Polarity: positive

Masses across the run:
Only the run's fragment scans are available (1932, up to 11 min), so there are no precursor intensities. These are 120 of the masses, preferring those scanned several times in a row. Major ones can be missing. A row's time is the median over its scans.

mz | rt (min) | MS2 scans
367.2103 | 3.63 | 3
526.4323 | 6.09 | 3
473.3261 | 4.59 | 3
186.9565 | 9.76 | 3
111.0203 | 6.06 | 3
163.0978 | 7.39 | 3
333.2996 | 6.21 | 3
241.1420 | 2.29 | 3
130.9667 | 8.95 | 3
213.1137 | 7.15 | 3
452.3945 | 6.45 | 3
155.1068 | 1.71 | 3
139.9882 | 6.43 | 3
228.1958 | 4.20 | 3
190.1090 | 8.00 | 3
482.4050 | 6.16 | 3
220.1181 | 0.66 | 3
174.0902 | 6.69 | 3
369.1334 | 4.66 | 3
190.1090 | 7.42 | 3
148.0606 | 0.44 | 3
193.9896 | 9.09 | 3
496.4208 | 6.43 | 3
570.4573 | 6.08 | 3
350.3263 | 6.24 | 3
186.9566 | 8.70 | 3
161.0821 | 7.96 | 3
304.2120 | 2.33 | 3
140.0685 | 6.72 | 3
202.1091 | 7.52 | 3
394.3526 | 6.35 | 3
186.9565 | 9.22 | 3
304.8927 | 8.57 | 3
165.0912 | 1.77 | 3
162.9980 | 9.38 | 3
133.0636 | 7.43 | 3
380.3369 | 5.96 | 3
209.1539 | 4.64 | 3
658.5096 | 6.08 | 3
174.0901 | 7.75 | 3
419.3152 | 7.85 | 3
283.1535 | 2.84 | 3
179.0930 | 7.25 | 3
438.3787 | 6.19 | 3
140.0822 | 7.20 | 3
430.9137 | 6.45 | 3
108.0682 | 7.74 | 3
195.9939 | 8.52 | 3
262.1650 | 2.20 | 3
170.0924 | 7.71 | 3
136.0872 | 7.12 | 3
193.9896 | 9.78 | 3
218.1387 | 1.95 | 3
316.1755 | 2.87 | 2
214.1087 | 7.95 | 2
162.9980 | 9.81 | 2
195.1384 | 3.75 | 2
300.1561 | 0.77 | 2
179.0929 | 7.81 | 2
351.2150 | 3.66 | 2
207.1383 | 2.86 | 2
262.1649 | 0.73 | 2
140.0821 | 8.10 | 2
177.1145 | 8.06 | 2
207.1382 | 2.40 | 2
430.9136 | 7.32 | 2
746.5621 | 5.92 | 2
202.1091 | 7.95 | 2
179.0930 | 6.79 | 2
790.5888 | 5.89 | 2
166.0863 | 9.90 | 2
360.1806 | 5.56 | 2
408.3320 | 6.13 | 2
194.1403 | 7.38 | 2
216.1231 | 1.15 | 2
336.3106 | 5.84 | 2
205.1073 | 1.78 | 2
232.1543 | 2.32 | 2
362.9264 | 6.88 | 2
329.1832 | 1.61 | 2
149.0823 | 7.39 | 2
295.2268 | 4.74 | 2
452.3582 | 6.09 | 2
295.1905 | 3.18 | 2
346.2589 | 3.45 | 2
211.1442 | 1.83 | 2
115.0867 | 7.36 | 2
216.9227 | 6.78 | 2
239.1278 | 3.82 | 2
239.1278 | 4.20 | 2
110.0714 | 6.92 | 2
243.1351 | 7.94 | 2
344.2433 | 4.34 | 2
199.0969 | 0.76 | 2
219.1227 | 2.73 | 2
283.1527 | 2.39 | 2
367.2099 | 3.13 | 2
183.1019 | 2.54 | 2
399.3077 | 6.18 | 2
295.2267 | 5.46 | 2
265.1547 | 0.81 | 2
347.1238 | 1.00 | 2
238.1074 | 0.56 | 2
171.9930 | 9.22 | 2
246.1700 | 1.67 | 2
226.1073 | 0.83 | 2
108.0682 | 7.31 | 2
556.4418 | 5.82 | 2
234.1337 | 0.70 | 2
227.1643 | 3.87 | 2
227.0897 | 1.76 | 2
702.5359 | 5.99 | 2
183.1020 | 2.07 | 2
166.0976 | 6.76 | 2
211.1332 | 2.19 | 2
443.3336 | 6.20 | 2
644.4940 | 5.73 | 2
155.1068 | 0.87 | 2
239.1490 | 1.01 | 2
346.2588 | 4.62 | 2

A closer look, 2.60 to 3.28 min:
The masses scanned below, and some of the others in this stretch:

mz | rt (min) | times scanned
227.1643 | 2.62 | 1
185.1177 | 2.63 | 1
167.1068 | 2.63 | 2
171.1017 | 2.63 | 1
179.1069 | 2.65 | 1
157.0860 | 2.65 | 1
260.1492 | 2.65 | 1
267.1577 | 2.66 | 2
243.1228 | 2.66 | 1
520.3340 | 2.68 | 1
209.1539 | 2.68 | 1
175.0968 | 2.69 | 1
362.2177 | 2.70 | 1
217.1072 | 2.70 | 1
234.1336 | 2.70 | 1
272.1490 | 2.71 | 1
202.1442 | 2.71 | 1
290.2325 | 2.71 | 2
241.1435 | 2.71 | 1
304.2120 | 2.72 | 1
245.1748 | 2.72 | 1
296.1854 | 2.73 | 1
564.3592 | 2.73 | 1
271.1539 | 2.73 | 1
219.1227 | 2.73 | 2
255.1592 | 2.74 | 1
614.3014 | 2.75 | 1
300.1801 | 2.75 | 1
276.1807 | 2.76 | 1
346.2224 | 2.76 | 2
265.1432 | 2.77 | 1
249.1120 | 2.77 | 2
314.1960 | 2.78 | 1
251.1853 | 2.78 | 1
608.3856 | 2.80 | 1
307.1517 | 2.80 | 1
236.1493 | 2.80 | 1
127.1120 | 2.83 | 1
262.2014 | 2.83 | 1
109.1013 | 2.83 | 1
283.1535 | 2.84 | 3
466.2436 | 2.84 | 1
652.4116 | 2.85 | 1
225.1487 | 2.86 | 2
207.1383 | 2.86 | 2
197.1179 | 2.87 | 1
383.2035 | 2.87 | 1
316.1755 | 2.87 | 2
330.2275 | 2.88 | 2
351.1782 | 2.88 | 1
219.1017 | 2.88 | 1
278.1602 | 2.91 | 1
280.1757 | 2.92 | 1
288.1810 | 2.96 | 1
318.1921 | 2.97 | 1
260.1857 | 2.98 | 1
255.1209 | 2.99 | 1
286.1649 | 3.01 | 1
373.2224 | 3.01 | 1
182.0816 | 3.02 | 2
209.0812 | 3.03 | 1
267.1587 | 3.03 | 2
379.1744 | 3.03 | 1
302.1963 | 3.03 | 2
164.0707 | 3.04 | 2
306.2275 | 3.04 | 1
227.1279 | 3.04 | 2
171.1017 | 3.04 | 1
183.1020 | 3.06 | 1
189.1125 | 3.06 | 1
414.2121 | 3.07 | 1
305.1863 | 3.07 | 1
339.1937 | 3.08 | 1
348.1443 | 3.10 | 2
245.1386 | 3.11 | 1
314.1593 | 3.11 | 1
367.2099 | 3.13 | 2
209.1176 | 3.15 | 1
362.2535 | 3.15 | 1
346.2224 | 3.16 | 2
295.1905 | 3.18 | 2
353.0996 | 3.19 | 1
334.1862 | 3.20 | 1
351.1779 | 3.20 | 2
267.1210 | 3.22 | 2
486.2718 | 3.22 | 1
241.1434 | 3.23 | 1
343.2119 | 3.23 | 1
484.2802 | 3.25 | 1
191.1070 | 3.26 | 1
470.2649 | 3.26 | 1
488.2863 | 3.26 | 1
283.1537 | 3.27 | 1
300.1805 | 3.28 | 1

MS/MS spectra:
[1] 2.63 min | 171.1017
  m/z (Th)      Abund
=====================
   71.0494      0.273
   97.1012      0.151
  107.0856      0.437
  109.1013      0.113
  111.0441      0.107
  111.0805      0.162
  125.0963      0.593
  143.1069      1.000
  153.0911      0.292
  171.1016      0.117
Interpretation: The ion is C9H15O3+.
Peak assignments: m/z 171.1016 precursor | m/z 153.0911 C9H13O2+ | m/z 143.1069 C8H15O2+ | m/z 125.0963 C8H13O+ | m/z 111.0805 C7H11O+ | m/z 111.0441 C6H7O2+ | m/z 109.1013 C8H13+ | m/z 107.0856 C8H11+ | m/z 97.1012 C7H13+ | m/z 71.0494 C4H7O+

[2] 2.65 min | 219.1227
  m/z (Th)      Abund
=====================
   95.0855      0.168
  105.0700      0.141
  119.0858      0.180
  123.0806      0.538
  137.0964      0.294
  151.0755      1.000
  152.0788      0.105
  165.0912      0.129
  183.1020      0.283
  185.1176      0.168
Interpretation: C10H19O5+; most likely C10H18O5 as [M+H]+. No structure assigned.
Peak assignments: m/z 183.1020 C10H15O3+ | m/z 165.0912 C10H13O2+ | m/z 151.0755 C9H11O2+ | m/z 137.0964 C9H13O+ | m/z 123.0806 C8H11O+ | m/z 119.0858 C9H11+ | m/z 105.0700 C8H9+ | m/z 95.0855 C7H11+

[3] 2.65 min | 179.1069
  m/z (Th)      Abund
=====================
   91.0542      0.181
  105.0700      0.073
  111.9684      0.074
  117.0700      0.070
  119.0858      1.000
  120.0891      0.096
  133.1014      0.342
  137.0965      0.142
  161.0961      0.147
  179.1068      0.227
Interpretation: The ion is C11H15O2+.
Peak assignments: m/z 179.1068 precursor | m/z 161.0961 C11H13O+ | m/z 137.0965 C9H13O+ | m/z 133.1014 C10H13+ | m/z 119.0858 C9H11+ | m/z 117.0700 C9H9+ | m/z 105.0700 C8H9+ | m/z 91.0542 C7H7+

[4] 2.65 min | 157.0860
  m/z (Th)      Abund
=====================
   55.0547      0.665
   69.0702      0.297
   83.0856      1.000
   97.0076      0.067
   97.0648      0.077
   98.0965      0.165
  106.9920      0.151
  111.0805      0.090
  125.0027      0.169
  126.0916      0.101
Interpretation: The ion is C8H13O3+.
Peak assignments: m/z 111.0805 C7H11O+ | m/z 97.0648 C6H9O+ | m/z 83.0856 C6H11+ | m/z 69.0702 C5H9+ | m/z 55.0547 C4H7+

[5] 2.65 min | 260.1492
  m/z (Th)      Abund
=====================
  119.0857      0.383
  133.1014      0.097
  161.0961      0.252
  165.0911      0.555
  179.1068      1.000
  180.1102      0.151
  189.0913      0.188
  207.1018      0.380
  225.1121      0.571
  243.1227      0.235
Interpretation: The ion is C12H22NO5+.
Peak assignments: m/z 243.1227 C12H19O5+ | m/z 225.1121 C12H17O4+ | m/z 207.1018 C12H15O3+ | m/z 189.0913 C12H13O2+ | m/z 179.1068 C11H15O2+ | m/z 165.0911 C10H13O2+ | m/z 161.0961 C11H13O+ | m/z 133.1014 C10H13+ | m/z 119.0857 C9H11+

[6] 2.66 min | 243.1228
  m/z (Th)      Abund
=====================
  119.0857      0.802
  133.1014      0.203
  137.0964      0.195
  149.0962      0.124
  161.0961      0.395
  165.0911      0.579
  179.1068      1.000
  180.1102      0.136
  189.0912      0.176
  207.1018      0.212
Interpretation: The ion is C12H19O5+.
Peak assignments: m/z 207.1018 C12H15O3+ | m/z 189.0912 C12H13O2+ | m/z 179.1068 C11H15O2+ | m/z 165.0911 C10H13O2+ | m/z 161.0961 C11H13O+ | m/z 149.0962 C10H13O+ | m/z 137.0964 C9H13O+ | m/z 133.1014 C10H13+ | m/z 119.0857 C9H11+

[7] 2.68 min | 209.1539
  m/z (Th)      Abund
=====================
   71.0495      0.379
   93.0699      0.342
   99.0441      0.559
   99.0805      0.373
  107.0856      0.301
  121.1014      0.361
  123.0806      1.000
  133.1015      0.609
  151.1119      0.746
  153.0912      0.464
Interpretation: The ion is C13H21O2+.
Peak assignments: m/z 153.0912 C9H13O2+ | m/z 151.1119 C10H15O+ | m/z 133.1015 C10H13+ | m/z 123.0806 C8H11O+ | m/z 121.1014 C9H13+ | m/z 107.0856 C8H11+ | m/z 99.0805 C6H11O+ | m/z 99.0441 C5H7O2+ | m/z 93.0699 C7H9+ | m/z 71.0495 C4H7O+

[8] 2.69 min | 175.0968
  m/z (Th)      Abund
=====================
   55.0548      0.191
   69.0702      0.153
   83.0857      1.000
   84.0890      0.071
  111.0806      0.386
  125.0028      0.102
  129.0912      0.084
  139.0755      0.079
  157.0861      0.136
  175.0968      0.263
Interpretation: [M+H]+ of C8H14O4. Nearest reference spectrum Suberic acid, O=C(O)CCCCCCC(=O)O; the fit is partial, so an isomer is as likely. In shorthand, FA 8:1;O2.
Peak assignments: m/z 175.0968 precursor | m/z 157.0861 C8H13O3+ | m/z 139.0755 C8H11O2+ | m/z 129.0912 C7H13O2+ | m/z 111.0806 C7H11O+ | m/z 83.0857 C6H11+ | m/z 69.0702 C5H9+ | m/z 55.0548 C4H7+

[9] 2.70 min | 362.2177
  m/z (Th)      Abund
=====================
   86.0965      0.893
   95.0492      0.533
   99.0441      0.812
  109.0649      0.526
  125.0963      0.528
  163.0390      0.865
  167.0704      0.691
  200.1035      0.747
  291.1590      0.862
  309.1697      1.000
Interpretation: Ion formula probably C17H32NO7+.
Peak assignments: m/z 309.1697 C17H25O5+ | m/z 291.1590 C17H23O4+ | m/z 167.0704 C9H11O3+ | m/z 163.0390 C9H7O3+ | m/z 125.0963 C8H13O+ | m/z 109.0649 C7H9O+ | m/z 99.0441 C5H7O2+ | m/z 95.0492 C6H7O+

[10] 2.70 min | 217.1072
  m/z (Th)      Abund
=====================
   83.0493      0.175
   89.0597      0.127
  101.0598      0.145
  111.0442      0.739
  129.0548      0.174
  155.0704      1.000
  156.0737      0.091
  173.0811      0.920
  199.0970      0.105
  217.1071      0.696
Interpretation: The ion is C10H17O5+.
Peak assignments: m/z 217.1071 precursor | m/z 199.0970 C10H15O4+ | m/z 173.0811 C8H13O4+ | m/z 155.0704 C8H11O3+ | m/z 129.0548 C6H9O3+ | m/z 111.0442 C6H7O2+ | m/z 101.0598 C5H9O2+ | m/z 89.0597 C4H9O2+ | m/z 83.0493 C5H7O+

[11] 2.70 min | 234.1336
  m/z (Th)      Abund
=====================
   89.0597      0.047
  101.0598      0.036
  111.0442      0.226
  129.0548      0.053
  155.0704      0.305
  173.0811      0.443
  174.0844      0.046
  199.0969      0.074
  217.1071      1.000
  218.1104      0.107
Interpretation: The ion is C10H20NO5+.
Peak assignments: m/z 217.1071 C10H17O5+ | m/z 199.0969 C10H15O4+ | m/z 173.0811 C8H13O4+ | m/z 155.0704 C8H11O3+ | m/z 129.0548 C6H9O3+ | m/z 111.0442 C6H7O2+ | m/z 89.0597 C4H9O2+

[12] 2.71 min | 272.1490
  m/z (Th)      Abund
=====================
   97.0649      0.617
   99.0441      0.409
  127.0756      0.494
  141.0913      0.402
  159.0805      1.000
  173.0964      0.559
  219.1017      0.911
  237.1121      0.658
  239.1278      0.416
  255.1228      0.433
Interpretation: C13H22NO5+; most likely C13H18O5 as [M+NH4]+. No structure assigned.
Peak assignments: m/z 255.1228 C13H19O5+ | m/z 237.1121 C13H17O4+ | m/z 219.1017 C13H15O3+ | m/z 173.0964 C12H13O+ | m/z 159.0805 C11H11O+ | m/z 141.0913 C8H13O2+ | m/z 127.0756 C7H11O2+ | m/z 99.0441 C5H7O2+ | m/z 97.0649 C6H9O+

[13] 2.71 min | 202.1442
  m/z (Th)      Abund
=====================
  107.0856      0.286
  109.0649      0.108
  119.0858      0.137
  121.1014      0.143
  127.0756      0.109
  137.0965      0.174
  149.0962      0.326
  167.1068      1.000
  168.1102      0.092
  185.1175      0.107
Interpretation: The ion is C10H20NO3+.
Peak assignments: m/z 185.1175 C10H17O3+ | m/z 167.1068 C10H15O2+ | m/z 149.0962 C10H13O+ | m/z 137.0965 C9H13O+ | m/z 127.0756 C7H11O2+ | m/z 121.1014 C9H13+ | m/z 119.0858 C9H11+ | m/z 109.0649 C7H9O+ | m/z 107.0856 C8H11+

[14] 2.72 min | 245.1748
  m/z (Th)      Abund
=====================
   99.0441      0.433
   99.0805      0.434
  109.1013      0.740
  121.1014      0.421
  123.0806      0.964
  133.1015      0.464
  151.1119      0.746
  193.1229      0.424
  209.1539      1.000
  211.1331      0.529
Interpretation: C13H25O4+; most likely C13H24O4 as [M+H]+. No structure assigned.
Peak assignments: m/z 211.1331 C12H19O3+ | m/z 209.1539 C13H21O2+ | m/z 193.1229 C12H17O2+ | m/z 151.1119 C10H15O+ | m/z 133.1015 C10H13+ | m/z 123.0806 C8H11O+ | m/z 121.1014 C9H13+ | m/z 109.1013 C8H13+ | m/z 99.0805 C6H11O+ | m/z 99.0441 C5H7O2+

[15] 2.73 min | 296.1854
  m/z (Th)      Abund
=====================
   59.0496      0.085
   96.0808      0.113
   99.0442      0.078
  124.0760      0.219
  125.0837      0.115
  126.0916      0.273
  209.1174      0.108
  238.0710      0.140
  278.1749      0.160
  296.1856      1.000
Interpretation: The ion is C16H26NO4+.
Peak assignments: m/z 296.1856 precursor | m/z 278.1749 C16H24NO3+ | m/z 209.1174 C12H17O3+ | m/z 126.0916 C7H12NO+ | m/z 124.0760 C7H10NO+ | m/z 99.0442 C5H7O2+ | m/z 96.0808 C6H10N+ | m/z 59.0496 C3H7O+

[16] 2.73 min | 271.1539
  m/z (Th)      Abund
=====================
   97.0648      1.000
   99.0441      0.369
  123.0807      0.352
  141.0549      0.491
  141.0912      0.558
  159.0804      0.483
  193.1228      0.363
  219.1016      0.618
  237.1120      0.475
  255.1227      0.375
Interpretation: The ion is C14H23O5+.
Peak assignments: m/z 255.1227 C13H19O5+ | m/z 237.1120 C13H17O4+ | m/z 219.1016 C13H15O3+ | m/z 193.1228 C12H17O2+ | m/z 159.0804 C11H11O+ | m/z 141.0912 C8H13O2+ | m/z 141.0549 C7H9O3+ | m/z 123.0807 C8H11O+ | m/z 99.0441 C5H7O2+ | m/z 97.0648 C6H9O+

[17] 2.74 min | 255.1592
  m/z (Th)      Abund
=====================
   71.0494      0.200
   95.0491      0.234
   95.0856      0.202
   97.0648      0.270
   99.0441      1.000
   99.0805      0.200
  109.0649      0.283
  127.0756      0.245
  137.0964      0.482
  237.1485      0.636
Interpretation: The ion is C14H23O4+.
Peak assignments: m/z 237.1485 C14H21O3+ | m/z 137.0964 C9H13O+ | m/z 127.0756 C7H11O2+ | m/z 109.0649 C7H9O+ | m/z 99.0805 C6H11O+ | m/z 99.0441 C5H7O2+ | m/z 97.0648 C6H9O+ | m/z 95.0856 C7H11+ | m/z 95.0491 C6H7O+ | m/z 71.0494 C4H7O+

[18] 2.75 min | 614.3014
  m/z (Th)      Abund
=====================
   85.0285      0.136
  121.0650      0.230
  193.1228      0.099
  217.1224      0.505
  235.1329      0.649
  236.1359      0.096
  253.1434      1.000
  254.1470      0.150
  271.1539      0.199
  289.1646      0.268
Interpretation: C26H48NO15+; most likely C26H44O15 as [M+NH4]+. No structure assigned. Likely class: Fatty Acyls.
Peak assignments: m/z 289.1646 C14H25O6+ | m/z 271.1539 C14H23O5+ | m/z 253.1434 C14H21O4+ | m/z 235.1329 C14H19O3+ | m/z 217.1224 C14H17O2+ | m/z 193.1228 C12H17O2+ | m/z 121.0650 C8H9O+ | m/z 85.0285 C4H5O2+

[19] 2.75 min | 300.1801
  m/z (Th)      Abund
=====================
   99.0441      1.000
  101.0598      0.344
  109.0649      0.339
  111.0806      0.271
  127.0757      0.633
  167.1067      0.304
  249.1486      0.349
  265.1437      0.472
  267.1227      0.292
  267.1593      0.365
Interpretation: Ion formula probably C15H26NO5+.
Peak assignments: m/z 265.1437 C15H21O4+ | m/z 167.1067 C10H15O2+ | m/z 127.0757 C7H11O2+ | m/z 111.0806 C7H11O+ | m/z 109.0649 C7H9O+ | m/z 101.0598 C5H9O2+ | m/z 99.0441 C5H7O2+

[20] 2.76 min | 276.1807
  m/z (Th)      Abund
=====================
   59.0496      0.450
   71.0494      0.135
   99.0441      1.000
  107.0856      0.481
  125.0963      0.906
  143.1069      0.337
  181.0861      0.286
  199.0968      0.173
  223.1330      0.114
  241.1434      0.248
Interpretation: C13H26NO5+; most likely C13H22O5 as [M+NH4]+. No structure assigned.
Peak assignments: m/z 241.1434 C13H21O4+ | m/z 223.1330 C13H19O3+ | m/z 199.0968 C10H15O4+ | m/z 181.0861 C10H13O3+ | m/z 143.1069 C8H15O2+ | m/z 125.0963 C8H13O+ | m/z 107.0856 C8H11+ | m/z 99.0441 C5H7O2+ | m/z 71.0494 C4H7O+ | m/z 59.0496 C3H7O+

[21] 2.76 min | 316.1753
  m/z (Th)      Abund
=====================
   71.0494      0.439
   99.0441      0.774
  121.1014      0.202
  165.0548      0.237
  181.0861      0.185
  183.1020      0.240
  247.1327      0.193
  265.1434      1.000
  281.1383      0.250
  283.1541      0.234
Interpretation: C15H26NO6+; most likely C15H22O6 as [M+NH4]+. No structure assigned.
Peak assignments: m/z 281.1383 C15H21O5+ | m/z 183.1020 C10H15O3+ | m/z 181.0861 C10H13O3+ | m/z 165.0548 C9H9O3+ | m/z 121.1014 C9H13+ | m/z 99.0441 C5H7O2+ | m/z 71.0494 C4H7O+

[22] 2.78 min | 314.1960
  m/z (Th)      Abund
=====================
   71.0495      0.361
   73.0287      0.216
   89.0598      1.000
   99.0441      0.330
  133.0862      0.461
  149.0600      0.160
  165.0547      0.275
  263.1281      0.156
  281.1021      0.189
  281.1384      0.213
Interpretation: C16H28NO5+; most likely C16H24O5 as [M+NH4]+. No structure assigned.
Peak assignments: m/z 165.0547 C9H9O3+ | m/z 149.0600 C9H9O2+ | m/z 133.0862 C6H13O3+ | m/z 99.0441 C5H7O2+ | m/z 89.0598 C4H9O2+ | m/z 73.0287 C3H5O2+ | m/z 71.0495 C4H7O+

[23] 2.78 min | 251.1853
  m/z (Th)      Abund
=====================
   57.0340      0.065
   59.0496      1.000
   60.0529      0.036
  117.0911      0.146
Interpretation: C12H27O5+; most likely C12H26O5 as [M+H]+. No structure assigned.
Peak assignments: m/z 117.0911 C6H13O2+ | m/z 59.0496 C3H7O+ | m/z 57.0340 C3H5O+
Possible structures for C12H26O5 [M+H]+ (probability): Tetrapropylene glycol, CC(O)COC(C)COC(C)COC(C)CO 0.48 | CC(O)COCC(C)OC(C)COCC(C)O 0.05 | 1-[2-[2-(2-hydroxypropoxy)propoxy]propoxy]propan-2-ol, CC(O)COCC(C)OCC(C)OCC(C)O 0.04 | CC(O)COC(C)COCC(C)OCC(C)O 0.04 | none of these 0.39

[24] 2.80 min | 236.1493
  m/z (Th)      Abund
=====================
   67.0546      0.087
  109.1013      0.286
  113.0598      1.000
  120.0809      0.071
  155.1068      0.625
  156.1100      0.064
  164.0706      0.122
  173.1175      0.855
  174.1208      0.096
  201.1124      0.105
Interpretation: C10H22NO5+; most likely C10H18O5 as [M+NH4]+. No structure assigned.
Peak assignments: m/z 201.1124 C10H17O4+ | m/z 173.1175 C9H17O3+ | m/z 155.1068 C9H15O2+ | m/z 113.0598 C6H9O2+ | m/z 109.1013 C8H13+ | m/z 67.0546 C5H7+
Possible structures for C10H18O5 [M+NH4]+ (probability): 2-Hydroxydecanedioic acid, O=C(O)CCCCCCCC(O)C(=O)O 0.32 | none of these 0.68

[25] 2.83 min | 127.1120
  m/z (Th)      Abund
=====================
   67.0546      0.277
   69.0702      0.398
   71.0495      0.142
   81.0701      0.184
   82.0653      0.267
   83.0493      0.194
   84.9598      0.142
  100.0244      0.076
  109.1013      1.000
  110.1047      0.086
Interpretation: The ion is C8H15O+.
Peak assignments: m/z 109.1013 C8H13+ | m/z 83.0493 C5H7O+ | m/z 81.0701 C6H9+ | m/z 71.0495 C4H7O+ | m/z 69.0702 C5H9+ | m/z 67.0546 C5H7+
Possible structures for C8H14O [M+H]+ (probability): sulcatone, CC(=O)CCC=C(C)C 0.32 | 5-Octen-2-one, CCC=CCCC(C)=O 0.05 | 5-Methyl-5-hepten-2-one, CC=C(C)CCC(C)=O 0.05 | none of these 0.58

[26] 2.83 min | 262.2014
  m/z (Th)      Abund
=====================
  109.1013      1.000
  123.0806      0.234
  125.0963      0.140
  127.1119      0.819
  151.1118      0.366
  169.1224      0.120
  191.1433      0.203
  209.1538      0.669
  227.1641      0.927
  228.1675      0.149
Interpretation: C13H28NO4+; most likely C13H24O4 as [M+NH4]+. No structure assigned.
Peak assignments: m/z 227.1641 C13H23O3+ | m/z 209.1538 C13H21O2+ | m/z 191.1433 C13H19O+ | m/z 169.1224 C10H17O2+ | m/z 151.1118 C10H15O+ | m/z 127.1119 C8H15O+ | m/z 125.0963 C8H13O+ | m/z 123.0806 C8H11O+ | m/z 109.1013 C8H13+
Possible structures for C13H24O4 [M+NH4]+ (probability): CC(=O)CCC(O)C1(C)CCC(C(C)(C)O)O1 0.11 | none of these 0.89

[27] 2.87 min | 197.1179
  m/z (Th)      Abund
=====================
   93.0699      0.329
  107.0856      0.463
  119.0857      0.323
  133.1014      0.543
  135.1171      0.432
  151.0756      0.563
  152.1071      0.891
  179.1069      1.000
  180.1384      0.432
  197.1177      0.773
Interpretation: The ion is C11H17O3+.
Peak assignments: m/z 197.1177 precursor | m/z 179.1069 C11H15O2+ | m/z 151.0756 C9H11O2+ | m/z 135.1171 C10H15+ | m/z 133.1014 C10H13+ | m/z 119.0857 C9H11+ | m/z 107.0856 C8H11+ | m/z 93.0699 C7H9+
Possible structures for C11H16O3 [M+H]+ (probability): Loliolide, CC1(C)CC(O)CC2(C)OC(=O)C=C12 0.19 | none of these 0.81

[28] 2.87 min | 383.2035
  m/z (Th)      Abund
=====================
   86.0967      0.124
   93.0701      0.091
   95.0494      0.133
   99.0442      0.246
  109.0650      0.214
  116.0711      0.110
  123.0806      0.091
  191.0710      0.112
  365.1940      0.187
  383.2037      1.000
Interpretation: Precursor loses H2O to 365.1940. Low-mass fragments fit 123.0806 C8H11O+, 116.0711 C5H10NO2+, 109.0650 C7H9O+, 99.0442 C5H7O2+, 95.0494 C6H7O+, 93.0701 C7H9+, 86.0967 C5H12N+. Possible markers: 86.0967 (leucine or isoleucine immonium). No confident formula. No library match.

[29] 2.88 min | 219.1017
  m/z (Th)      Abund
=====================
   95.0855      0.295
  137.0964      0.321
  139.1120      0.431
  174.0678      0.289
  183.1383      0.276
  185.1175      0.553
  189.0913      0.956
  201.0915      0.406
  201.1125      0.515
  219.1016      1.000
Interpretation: The ion is C13H15O3+.
Peak assignments: m/z 219.1016 precursor | m/z 201.0915 C13H13O2+ | m/z 189.0913 C12H13O2+ | m/z 174.0678 C11H10O2+• | m/z 137.0964 C9H13O+ | m/z 95.0855 C7H11+

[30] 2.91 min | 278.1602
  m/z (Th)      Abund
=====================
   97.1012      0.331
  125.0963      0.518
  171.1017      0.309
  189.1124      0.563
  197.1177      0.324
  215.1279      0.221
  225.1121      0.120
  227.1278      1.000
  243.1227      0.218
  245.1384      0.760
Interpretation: Ion formula probably C12H24NO6+.
Peak assignments: m/z 243.1227 C12H19O5+ | m/z 225.1121 C12H17O4+ | m/z 215.1279 C11H19O4+ | m/z 197.1177 C11H17O3+ | m/z 189.1124 C9H17O4+ | m/z 171.1017 C9H15O3+ | m/z 125.0963 C8H13O+ | m/z 97.1012 C7H13+

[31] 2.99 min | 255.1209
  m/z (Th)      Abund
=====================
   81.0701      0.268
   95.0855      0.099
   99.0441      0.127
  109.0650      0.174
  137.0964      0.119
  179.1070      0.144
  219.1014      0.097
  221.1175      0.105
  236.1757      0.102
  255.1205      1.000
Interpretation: Low-mass fragments fit 99.0441 C5H7O2+, 95.0855 C7H11+, 81.0701 C6H9+. No confident formula. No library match.

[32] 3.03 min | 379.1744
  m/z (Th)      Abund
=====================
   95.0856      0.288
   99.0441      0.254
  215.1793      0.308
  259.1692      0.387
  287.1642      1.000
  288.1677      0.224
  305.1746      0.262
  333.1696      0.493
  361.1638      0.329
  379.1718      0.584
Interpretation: Precursor loses H2O to 361.1638, CH2O2 to 333.1696, C2H2O3 to 305.1746. Low-mass fragments fit 99.0441 C5H7O2+, 95.0856 C7H11+. No confident formula. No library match.

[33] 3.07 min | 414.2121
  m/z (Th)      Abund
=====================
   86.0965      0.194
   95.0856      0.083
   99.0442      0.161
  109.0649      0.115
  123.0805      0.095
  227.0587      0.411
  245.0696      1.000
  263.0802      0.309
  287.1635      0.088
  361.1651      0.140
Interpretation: The ion is C20H32NO8+. This scan alone may not settle the call. Some main peaks are unassigned, so the spectrum may be mixed.

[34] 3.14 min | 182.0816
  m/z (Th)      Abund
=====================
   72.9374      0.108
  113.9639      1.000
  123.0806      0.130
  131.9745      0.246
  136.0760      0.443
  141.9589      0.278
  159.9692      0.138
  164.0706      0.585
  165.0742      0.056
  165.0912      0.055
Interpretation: C9H12NO3+; most likely C9H11NO3 as [M+H]+. No structure assigned. Some main peaks are unassigned, so the spectrum may be mixed.

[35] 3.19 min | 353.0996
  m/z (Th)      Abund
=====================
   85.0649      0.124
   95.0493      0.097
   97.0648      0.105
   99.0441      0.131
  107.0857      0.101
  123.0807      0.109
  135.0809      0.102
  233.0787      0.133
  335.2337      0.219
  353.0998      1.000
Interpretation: Low-mass fragments fit 135.0809 C9H11O+, 123.0807 C8H11O+, 107.0857 C8H11+, 99.0441 C5H7O2+, 97.0648 C6H9O+, 95.0493 C6H7O+, 85.0649 C5H9O+. No confident formula. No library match.

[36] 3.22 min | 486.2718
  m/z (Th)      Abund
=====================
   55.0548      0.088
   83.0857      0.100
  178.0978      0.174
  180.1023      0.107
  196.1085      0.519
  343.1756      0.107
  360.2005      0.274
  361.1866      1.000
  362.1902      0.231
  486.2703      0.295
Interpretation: Low-mass fragments fit 83.0857 C6H11+, 55.0548 C4H7+. No confident formula. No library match.

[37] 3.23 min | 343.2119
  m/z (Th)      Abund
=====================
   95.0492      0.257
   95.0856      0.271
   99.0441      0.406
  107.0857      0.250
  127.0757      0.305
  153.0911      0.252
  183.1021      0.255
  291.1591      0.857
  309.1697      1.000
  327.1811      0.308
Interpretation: C18H31O6+; most likely C18H30O6 as [M+H]+. No structure assigned.
Peak assignments: m/z 327.1811 C17H27O6+ | m/z 309.1697 C17H25O5+ | m/z 291.1591 C17H23O4+ | m/z 183.1021 C10H15O3+ | m/z 153.0911 C9H13O2+ | m/z 127.0757 C7H11O2+ | m/z 107.0857 C8H11+ | m/z 99.0441 C5H7O2+ | m/z 95.0856 C7H11+ | m/z 95.0492 C6H7O+

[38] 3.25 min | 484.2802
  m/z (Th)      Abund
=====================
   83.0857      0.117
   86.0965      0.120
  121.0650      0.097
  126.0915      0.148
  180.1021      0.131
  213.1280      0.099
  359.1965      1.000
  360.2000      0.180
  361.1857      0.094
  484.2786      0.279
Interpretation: Ion formula probably C27H38N3O5+. This scan alone may not settle the call.
Peak assignments: m/z 484.2786 precursor | m/z 359.1965 C20H27N2O4+ | m/z 213.1280 C15H17O+ | m/z 180.1021 C10H14NO2+ | m/z 126.0915 C7H12NO+ | m/z 121.0650 C8H9O+ | m/z 86.0965 C5H12N+ | m/z 83.0857 C6H11+
Possible structures for C27H37N3O5 [M+H]+ (probability): CC(=O)NCCCCN(CCCNC(=O)CCc1ccc(O)cc1)C(=O)CCc1ccc(O)cc1 0.34 | none of these 0.66

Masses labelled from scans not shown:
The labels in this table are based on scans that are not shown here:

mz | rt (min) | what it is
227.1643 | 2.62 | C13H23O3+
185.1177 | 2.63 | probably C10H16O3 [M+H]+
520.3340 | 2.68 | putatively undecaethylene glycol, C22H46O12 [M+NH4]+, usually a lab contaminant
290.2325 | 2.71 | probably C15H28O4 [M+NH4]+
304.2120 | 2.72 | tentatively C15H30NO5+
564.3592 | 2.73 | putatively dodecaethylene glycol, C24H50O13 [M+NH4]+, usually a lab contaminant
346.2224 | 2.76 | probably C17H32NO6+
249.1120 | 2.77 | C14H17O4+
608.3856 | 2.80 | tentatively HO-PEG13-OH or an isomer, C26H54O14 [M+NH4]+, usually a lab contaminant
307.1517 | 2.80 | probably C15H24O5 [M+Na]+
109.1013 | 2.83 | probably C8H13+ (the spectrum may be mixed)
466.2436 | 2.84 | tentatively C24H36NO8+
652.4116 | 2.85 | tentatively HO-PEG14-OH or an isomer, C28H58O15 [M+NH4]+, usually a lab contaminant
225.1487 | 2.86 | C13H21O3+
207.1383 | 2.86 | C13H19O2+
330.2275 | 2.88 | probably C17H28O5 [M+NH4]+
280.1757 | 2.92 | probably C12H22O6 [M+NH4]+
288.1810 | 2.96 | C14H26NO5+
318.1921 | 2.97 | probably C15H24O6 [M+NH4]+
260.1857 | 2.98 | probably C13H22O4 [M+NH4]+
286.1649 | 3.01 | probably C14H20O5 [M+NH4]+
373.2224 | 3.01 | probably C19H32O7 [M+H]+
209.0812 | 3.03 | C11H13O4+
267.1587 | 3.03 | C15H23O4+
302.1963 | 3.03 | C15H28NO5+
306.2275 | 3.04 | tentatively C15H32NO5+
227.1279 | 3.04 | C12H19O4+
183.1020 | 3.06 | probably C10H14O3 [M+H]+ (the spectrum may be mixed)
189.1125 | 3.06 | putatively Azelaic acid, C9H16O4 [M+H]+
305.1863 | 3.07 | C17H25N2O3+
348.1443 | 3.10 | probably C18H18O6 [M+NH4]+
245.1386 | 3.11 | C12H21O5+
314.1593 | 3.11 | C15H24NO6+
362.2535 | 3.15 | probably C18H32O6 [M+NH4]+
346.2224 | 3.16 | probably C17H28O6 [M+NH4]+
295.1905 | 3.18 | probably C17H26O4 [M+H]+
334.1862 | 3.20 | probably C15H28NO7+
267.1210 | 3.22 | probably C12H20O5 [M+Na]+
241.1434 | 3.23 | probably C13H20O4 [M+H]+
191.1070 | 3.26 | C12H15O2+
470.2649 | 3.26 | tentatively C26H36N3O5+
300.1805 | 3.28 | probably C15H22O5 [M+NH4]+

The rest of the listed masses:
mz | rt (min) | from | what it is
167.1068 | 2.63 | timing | probably [M+H-H2O]+ of the molecule that gives 185.1177 (C10H16O3)
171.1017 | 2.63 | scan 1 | C9H15O3+
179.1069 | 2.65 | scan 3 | C11H15O2+
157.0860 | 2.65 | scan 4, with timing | probably [M+H-H2O]+ of the molecule that gives 175.0968 (tentatively Suberic acid or an isomer)
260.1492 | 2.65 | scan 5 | C12H22NO5+
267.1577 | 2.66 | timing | probably [M+Na]+ of the molecule that gives 245.1748 (C13H24O4)
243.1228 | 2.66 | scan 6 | C12H19O5+
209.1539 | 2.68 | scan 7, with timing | probably [M+H-2H2O]+ of the molecule that gives 245.1748 (C13H24O4)
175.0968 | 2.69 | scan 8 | tentatively Suberic acid or an isomer, C8H14O4 [M+H]+
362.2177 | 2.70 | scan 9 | tentatively C17H32NO7+
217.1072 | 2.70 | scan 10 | C10H17O5+
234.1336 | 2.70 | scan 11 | C10H20NO5+
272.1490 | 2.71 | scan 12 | probably C13H18O5 [M+NH4]+
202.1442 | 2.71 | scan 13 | C10H20NO3+
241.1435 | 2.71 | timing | probably [M+H-H2O]+ of the molecule that gives 276.1807 (C13H22O5)
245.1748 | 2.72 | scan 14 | probably C13H24O4 [M+H]+
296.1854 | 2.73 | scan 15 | C16H26NO4+
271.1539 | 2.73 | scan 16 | C14H23O5+
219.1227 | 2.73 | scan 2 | probably C10H18O5 [M+H]+
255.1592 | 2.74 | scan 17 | C14H23O4+
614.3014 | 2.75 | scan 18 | probably C26H44O15 [M+NH4]+
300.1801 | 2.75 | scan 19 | tentatively C15H26NO5+
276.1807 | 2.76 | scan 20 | probably C13H22O5 [M+NH4]+
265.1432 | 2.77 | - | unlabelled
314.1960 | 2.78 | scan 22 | probably C16H24O5 [M+NH4]+
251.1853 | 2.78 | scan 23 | probably C12H26O5 [M+H]+
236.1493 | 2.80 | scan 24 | probably C10H18O5 [M+NH4]+
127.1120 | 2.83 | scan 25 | C8H15O+
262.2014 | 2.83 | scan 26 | probably C13H24O4 [M+NH4]+
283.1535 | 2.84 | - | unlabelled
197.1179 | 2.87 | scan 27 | C11H17O3+
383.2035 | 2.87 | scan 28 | unlabelled
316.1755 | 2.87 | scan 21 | probably C15H22O6 [M+NH4]+
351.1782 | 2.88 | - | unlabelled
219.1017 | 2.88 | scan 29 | C13H15O3+
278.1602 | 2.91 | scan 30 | tentatively C12H24NO6+
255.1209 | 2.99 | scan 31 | unlabelled
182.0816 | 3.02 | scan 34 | probably C9H11NO3 [M+H]+ (the spectrum may be mixed)
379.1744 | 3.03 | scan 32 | unlabelled
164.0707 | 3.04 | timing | probably [M+H-H2O]+ of the molecule that gives 182.0816 (C9H11NO3)
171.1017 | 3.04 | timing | probably [M+H-H2O]+ of the molecule that gives 189.1125 (putatively Azelaic acid)
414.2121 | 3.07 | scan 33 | probably C20H32NO8+ (the spectrum may be mixed)
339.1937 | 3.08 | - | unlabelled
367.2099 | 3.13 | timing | probably [M+Na]+ of the molecule that gives 362.2535 (C18H32O6)
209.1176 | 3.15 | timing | probably [M+H-2H2O]+ of the molecule that gives 267.1210 (C12H20O5)
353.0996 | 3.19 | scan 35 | unlabelled
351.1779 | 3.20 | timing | probably [M+Na]+ of the molecule that gives 346.2224 (C17H28O6)
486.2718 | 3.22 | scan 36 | unlabelled
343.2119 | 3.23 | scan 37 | probably C18H30O6 [M+H]+
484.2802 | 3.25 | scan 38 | tentatively C27H38N3O5+
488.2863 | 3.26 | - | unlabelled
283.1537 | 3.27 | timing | probably [M+H]+ of the molecule that gives 300.1805 (C15H22O5)

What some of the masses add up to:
- At 2.63 min, 2 masses probably come from one molecule, C10H16O3: 185.1177 [M+H]+ and 167.1068 [M+H-H2O]+.
- At 2.69 min, 2 masses probably come from one molecule, tentatively Suberic acid or an isomer (C8H14O4): 175.0968 [M+H]+ and 157.0860 [M+H-H2O]+.
- At 2.72 min, 3 masses probably come from one molecule, C13H24O4: 245.1748 [M+H]+, 267.1577 [M+Na]+ and 209.1539 [M+H-2H2O]+.
- At 2.76 min, 2 masses probably come from one molecule, C13H22O5: 276.1807 [M+NH4]+ and 241.1435 [M+H-H2O]+.
- At 3.02 min, 2 masses probably come from one molecule, C9H11NO3: 182.0816 [M+H]+ and 164.0707 [M+H-H2O]+.
- At 3.06 min, 2 masses probably come from one molecule, putatively Azelaic acid (C9H16O4): 189.1125 [M+H]+ and 171.1017 [M+H-H2O]+.
- At 3.15 min, 2 masses probably come from one molecule, C18H32O6: 362.2535 [M+NH4]+ and 367.2099 [M+Na]+.
- At 3.16 min, 2 masses probably come from one molecule, C17H28O6: 346.2224 [M+NH4]+ and 351.1779 [M+Na]+.
- At 3.22 min, 2 masses probably come from one molecule, C12H20O5: 267.1210 [M+Na]+ and 209.1176 [M+H-2H2O]+.
- At 3.28 min, 2 masses probably come from one molecule, C15H22O5: 300.1805 [M+NH4]+ and 283.1537 [M+H]+.